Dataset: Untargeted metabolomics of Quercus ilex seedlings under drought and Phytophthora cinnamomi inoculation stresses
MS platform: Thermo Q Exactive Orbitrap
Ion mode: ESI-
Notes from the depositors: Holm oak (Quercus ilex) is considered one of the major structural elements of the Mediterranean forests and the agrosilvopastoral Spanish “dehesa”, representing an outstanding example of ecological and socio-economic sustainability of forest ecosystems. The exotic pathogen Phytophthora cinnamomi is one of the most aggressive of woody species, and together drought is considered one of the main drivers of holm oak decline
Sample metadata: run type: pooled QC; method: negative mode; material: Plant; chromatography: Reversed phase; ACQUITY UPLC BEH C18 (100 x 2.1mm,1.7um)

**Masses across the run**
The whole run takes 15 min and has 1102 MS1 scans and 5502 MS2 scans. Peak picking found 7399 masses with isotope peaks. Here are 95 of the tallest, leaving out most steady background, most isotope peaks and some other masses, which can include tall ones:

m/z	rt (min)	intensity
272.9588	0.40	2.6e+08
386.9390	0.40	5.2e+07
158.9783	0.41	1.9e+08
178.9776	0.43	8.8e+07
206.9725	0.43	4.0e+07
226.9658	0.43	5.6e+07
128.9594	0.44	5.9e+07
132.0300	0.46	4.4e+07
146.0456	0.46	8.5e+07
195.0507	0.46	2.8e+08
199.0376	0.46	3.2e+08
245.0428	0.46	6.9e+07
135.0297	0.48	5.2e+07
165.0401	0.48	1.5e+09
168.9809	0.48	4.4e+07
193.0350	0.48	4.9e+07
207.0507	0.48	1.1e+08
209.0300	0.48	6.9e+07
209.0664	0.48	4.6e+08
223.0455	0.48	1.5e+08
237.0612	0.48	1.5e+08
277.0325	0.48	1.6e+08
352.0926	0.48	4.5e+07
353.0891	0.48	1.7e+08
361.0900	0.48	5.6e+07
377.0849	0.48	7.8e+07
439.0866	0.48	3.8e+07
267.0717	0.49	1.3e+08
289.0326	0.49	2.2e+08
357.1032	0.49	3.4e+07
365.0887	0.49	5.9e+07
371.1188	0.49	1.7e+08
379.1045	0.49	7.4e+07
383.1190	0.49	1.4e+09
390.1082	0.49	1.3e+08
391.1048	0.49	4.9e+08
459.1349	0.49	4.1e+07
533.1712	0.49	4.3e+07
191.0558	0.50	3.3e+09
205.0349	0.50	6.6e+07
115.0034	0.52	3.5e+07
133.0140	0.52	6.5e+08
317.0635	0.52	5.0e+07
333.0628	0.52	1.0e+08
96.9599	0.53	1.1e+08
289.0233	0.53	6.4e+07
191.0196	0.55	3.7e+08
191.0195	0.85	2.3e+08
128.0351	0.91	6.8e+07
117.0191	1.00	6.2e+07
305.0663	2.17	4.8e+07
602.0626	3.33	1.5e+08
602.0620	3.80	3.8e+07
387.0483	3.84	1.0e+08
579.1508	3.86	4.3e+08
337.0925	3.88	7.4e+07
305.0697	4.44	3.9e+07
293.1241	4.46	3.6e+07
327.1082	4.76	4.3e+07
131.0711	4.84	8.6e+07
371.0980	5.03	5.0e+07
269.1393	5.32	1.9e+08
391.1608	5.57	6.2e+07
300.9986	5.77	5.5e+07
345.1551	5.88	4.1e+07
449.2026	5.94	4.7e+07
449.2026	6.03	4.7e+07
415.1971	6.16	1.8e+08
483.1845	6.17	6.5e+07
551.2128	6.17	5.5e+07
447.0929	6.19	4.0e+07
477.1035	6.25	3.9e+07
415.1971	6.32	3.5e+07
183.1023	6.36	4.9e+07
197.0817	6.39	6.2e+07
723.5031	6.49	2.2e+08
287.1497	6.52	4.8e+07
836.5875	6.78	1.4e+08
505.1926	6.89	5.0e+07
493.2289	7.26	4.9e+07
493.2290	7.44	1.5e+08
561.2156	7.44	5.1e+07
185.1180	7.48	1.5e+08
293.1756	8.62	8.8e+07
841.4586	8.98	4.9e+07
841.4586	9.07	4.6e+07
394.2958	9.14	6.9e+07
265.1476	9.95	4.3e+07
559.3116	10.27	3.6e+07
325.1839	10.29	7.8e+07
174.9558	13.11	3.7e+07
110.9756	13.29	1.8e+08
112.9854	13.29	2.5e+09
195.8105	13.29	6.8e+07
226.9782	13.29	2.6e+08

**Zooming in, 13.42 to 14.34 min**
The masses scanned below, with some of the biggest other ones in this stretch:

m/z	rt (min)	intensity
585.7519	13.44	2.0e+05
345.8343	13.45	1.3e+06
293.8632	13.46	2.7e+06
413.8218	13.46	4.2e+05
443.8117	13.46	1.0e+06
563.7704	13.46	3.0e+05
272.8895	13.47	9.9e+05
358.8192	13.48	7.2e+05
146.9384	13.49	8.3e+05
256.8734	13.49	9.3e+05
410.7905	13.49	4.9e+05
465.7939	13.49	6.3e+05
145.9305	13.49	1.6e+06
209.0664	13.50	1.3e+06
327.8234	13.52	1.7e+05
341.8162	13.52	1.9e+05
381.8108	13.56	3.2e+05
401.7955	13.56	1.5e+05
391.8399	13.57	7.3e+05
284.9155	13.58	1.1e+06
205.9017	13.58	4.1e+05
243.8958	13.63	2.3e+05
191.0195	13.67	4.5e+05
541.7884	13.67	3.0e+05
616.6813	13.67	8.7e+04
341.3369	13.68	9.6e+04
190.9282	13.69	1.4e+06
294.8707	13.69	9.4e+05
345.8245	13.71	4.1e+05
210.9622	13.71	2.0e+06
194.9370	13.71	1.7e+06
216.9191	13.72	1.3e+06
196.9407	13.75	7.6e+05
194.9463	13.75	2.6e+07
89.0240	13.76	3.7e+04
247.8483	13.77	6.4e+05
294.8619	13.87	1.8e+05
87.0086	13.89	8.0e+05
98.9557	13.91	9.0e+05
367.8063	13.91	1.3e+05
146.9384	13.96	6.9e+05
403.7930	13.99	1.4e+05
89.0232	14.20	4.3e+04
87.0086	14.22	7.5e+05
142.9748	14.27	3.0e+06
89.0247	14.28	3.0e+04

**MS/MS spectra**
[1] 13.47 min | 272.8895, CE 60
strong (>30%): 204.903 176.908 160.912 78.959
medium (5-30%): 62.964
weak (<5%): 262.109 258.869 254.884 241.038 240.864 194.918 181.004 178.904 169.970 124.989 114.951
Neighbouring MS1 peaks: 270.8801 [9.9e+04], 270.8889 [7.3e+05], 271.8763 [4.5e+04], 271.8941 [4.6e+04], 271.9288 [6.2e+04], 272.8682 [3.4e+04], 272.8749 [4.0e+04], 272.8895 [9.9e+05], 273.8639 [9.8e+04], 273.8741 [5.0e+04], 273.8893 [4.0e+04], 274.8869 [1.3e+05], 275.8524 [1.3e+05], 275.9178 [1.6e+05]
Reads as inorganic or metal-containing ion.

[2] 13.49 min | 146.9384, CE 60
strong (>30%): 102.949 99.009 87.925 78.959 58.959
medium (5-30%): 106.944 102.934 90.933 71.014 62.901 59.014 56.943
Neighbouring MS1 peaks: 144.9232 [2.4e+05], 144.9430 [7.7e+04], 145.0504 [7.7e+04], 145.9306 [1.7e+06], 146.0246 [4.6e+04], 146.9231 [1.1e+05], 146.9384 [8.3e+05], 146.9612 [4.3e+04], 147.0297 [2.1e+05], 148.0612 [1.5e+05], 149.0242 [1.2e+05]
Reads as inorganic or metal-containing ion.

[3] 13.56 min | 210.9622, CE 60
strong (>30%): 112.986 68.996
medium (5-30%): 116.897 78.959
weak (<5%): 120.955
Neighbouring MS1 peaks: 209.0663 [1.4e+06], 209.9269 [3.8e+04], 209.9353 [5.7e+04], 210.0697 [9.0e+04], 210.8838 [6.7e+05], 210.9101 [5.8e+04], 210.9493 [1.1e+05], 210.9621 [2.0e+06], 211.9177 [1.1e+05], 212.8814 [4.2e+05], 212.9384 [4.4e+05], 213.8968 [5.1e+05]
Ion formula probably C2H5NaO8P-. Another ion of the same compound would help confirm this.
Annotated peaks: 68.996 CH2NaO2-; 78.959 O3P-; 112.986 C2H2NaO4- (H3PO4 lost)

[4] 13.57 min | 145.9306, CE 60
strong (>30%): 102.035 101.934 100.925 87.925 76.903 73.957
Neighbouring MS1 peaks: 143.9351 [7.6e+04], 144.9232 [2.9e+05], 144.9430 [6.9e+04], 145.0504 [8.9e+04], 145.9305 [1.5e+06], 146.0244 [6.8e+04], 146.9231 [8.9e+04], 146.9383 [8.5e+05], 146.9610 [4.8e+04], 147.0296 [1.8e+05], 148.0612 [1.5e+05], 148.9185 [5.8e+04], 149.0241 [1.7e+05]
Reads as inorganic or metal-containing ion.

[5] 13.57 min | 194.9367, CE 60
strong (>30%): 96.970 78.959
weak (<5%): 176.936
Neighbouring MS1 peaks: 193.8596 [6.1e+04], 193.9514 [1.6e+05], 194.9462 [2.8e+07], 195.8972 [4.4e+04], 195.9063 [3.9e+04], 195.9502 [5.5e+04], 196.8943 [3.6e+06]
Reads as inorganic or metal-containing ion. The spectrum may be mixed.

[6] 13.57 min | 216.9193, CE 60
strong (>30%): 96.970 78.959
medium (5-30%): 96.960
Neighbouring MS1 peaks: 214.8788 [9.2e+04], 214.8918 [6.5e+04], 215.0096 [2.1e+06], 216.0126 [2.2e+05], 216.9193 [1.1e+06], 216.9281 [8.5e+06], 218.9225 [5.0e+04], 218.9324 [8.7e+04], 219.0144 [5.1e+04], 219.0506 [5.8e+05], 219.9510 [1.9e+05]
Reads as inorganic or metal-containing ion. The spectrum may be mixed.

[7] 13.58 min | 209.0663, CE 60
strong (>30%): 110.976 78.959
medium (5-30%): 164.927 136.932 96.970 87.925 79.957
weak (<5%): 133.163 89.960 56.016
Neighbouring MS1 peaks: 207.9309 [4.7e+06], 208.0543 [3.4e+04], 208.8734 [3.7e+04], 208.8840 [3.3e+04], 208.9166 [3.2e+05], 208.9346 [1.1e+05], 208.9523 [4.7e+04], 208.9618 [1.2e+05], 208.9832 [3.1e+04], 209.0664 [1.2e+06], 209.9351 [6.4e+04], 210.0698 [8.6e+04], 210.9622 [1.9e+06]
Composition C7H13O7-; not identified further. Much of the strong signal is not assigned to this ion.

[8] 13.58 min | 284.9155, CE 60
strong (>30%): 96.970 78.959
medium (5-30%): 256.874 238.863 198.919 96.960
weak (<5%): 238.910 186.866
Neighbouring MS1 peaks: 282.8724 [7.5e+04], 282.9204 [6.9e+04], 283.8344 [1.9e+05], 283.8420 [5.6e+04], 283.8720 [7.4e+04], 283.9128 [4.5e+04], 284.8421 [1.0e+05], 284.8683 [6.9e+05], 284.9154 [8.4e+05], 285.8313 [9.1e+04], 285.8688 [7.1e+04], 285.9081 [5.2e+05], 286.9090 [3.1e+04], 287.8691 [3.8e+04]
Reads as inorganic or metal-containing ion.

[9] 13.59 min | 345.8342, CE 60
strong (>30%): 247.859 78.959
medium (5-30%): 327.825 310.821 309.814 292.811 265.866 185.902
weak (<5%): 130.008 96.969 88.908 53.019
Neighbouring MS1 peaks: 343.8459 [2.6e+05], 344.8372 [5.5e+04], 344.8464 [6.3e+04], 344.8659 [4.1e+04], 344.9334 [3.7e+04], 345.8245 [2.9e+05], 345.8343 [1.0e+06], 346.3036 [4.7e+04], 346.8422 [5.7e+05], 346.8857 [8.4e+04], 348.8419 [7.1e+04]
Reads as inorganic or metal-containing ion.

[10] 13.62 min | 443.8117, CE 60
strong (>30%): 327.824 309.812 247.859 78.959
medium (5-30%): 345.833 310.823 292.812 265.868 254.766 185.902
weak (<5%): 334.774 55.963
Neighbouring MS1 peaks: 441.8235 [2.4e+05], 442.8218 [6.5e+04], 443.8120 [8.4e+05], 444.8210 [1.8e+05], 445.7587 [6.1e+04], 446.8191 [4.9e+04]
Reads as inorganic or metal-containing ion.

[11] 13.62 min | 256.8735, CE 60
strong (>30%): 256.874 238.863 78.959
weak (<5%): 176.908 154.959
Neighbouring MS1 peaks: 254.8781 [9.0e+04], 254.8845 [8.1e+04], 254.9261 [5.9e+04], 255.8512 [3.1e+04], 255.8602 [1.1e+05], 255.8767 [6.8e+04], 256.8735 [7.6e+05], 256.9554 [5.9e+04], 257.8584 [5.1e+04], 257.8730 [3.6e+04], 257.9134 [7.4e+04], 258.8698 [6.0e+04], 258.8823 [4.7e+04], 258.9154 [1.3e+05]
Reads as inorganic or metal-containing ion.

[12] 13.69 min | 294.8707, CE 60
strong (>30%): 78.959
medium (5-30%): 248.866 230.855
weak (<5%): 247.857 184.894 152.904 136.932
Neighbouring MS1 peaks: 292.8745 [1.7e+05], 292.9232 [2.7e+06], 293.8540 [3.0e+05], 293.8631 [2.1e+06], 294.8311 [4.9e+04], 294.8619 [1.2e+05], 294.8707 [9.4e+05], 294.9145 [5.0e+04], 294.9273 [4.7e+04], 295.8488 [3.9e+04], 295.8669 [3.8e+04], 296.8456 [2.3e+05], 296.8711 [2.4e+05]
Reads as inorganic or metal-containing ion.

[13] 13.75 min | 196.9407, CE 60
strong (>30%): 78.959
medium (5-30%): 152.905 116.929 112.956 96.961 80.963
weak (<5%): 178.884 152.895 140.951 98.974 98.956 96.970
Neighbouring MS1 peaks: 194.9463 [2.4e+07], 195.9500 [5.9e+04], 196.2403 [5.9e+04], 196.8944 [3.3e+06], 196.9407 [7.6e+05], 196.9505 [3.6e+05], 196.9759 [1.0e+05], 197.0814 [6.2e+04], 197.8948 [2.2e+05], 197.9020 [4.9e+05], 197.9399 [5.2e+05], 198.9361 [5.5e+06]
Reads as inorganic or metal-containing ion. The spectrum may be mixed.

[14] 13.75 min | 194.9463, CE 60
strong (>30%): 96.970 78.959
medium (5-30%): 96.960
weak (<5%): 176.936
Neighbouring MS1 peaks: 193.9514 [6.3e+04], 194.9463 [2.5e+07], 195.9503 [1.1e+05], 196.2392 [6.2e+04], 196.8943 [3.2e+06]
Reads as inorganic or metal-containing ion.

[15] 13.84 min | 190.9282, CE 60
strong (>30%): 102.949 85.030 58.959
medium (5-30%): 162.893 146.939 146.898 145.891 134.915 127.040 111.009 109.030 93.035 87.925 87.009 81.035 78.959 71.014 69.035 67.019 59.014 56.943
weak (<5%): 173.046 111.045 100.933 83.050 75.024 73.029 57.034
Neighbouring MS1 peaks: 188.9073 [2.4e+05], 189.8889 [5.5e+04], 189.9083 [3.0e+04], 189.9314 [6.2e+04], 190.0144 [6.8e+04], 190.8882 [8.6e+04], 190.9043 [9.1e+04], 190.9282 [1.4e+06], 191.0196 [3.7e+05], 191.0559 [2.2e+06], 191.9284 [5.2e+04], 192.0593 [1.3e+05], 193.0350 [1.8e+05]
Reads as inorganic or metal-containing ion. A better scan would help confirm this. The spectrum may be mixed.

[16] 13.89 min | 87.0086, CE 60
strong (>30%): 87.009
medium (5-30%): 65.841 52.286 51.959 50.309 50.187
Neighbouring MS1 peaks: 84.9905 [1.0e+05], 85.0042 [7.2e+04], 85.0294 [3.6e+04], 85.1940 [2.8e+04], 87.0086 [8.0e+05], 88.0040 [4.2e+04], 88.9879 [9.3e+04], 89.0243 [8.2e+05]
Composition C3H3O3-; not identified further. May be an in-source fragment.

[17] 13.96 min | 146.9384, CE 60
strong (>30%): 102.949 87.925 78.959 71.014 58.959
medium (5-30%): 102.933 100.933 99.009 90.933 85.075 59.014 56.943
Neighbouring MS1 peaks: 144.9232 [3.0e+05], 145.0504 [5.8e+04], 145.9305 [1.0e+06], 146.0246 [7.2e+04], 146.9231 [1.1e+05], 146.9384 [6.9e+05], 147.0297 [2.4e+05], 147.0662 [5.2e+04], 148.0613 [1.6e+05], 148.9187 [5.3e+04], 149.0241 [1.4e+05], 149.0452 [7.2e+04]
Reads as inorganic or metal-containing ion.

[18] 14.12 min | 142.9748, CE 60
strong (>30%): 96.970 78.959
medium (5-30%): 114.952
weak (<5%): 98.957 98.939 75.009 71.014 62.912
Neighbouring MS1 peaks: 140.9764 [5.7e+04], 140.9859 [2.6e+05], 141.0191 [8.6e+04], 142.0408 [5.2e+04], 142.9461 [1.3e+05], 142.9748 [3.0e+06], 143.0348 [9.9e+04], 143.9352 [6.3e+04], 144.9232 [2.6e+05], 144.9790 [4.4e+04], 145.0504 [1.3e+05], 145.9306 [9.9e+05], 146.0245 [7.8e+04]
Ion formula probably CH4O6P-.
Annotated peaks: 78.959 O3P- (CH2O2 + H2O lost); 96.970 H2O4P- (CH2O2 lost)

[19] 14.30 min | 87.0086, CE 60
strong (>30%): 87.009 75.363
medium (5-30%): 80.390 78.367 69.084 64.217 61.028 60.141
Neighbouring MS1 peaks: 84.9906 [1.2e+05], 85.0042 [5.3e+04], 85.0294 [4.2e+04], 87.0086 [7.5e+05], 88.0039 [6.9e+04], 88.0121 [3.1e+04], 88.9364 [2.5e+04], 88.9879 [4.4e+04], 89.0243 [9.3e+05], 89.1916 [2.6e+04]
Composition C3H3O3-; not identified further. May be an in-source fragment. Much of the strong signal is not assigned to this ion.

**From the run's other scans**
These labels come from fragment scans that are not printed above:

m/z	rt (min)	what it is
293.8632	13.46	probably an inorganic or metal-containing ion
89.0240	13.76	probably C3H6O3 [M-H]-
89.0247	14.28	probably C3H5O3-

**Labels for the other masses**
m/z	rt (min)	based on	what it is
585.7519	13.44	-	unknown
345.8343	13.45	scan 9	probably an inorganic or metal-containing ion
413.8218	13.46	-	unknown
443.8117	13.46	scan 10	probably an inorganic or metal-containing ion
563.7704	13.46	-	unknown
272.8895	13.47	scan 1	probably an inorganic or metal-containing ion
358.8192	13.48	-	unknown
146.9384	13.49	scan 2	probably an inorganic or metal-containing ion
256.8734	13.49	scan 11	probably an inorganic or metal-containing ion
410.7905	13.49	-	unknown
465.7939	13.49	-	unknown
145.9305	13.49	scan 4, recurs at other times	probably an inorganic or metal-containing ion (perhaps background, or a peak's tail)
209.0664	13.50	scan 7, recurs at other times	probably C7H13O7- (the spectrum may be mixed) (perhaps background, or a peak's tail)
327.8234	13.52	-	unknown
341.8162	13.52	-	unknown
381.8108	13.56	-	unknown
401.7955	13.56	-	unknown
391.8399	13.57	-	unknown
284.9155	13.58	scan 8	probably an inorganic or metal-containing ion
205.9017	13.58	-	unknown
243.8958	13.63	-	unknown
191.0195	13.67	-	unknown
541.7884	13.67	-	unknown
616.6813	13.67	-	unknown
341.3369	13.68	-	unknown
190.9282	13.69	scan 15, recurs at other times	probably an inorganic or metal-containing ion (perhaps background, or a peak's tail)
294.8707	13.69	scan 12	probably an inorganic or metal-containing ion
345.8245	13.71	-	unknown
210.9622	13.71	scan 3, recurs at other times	tentatively C2H5NaO8P- (perhaps background, or a peak's tail)
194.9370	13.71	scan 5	probably an inorganic or metal-containing ion
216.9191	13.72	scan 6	probably an inorganic or metal-containing ion
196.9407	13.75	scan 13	probably an inorganic or metal-containing ion
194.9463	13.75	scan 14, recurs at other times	probably an inorganic or metal-containing ion (perhaps background, or a peak's tail)
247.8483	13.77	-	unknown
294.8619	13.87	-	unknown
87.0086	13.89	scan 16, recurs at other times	probably C3H3O3- (perhaps background, or a peak's tail)
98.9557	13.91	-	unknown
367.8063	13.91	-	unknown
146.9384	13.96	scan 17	probably an inorganic or metal-containing ion
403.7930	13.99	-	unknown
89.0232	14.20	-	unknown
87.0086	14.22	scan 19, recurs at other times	probably C3H3O3- (the spectrum may be mixed) (perhaps background, or a peak's tail)
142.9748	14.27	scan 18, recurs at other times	tentatively CH4O6P- (perhaps background, or a peak's tail)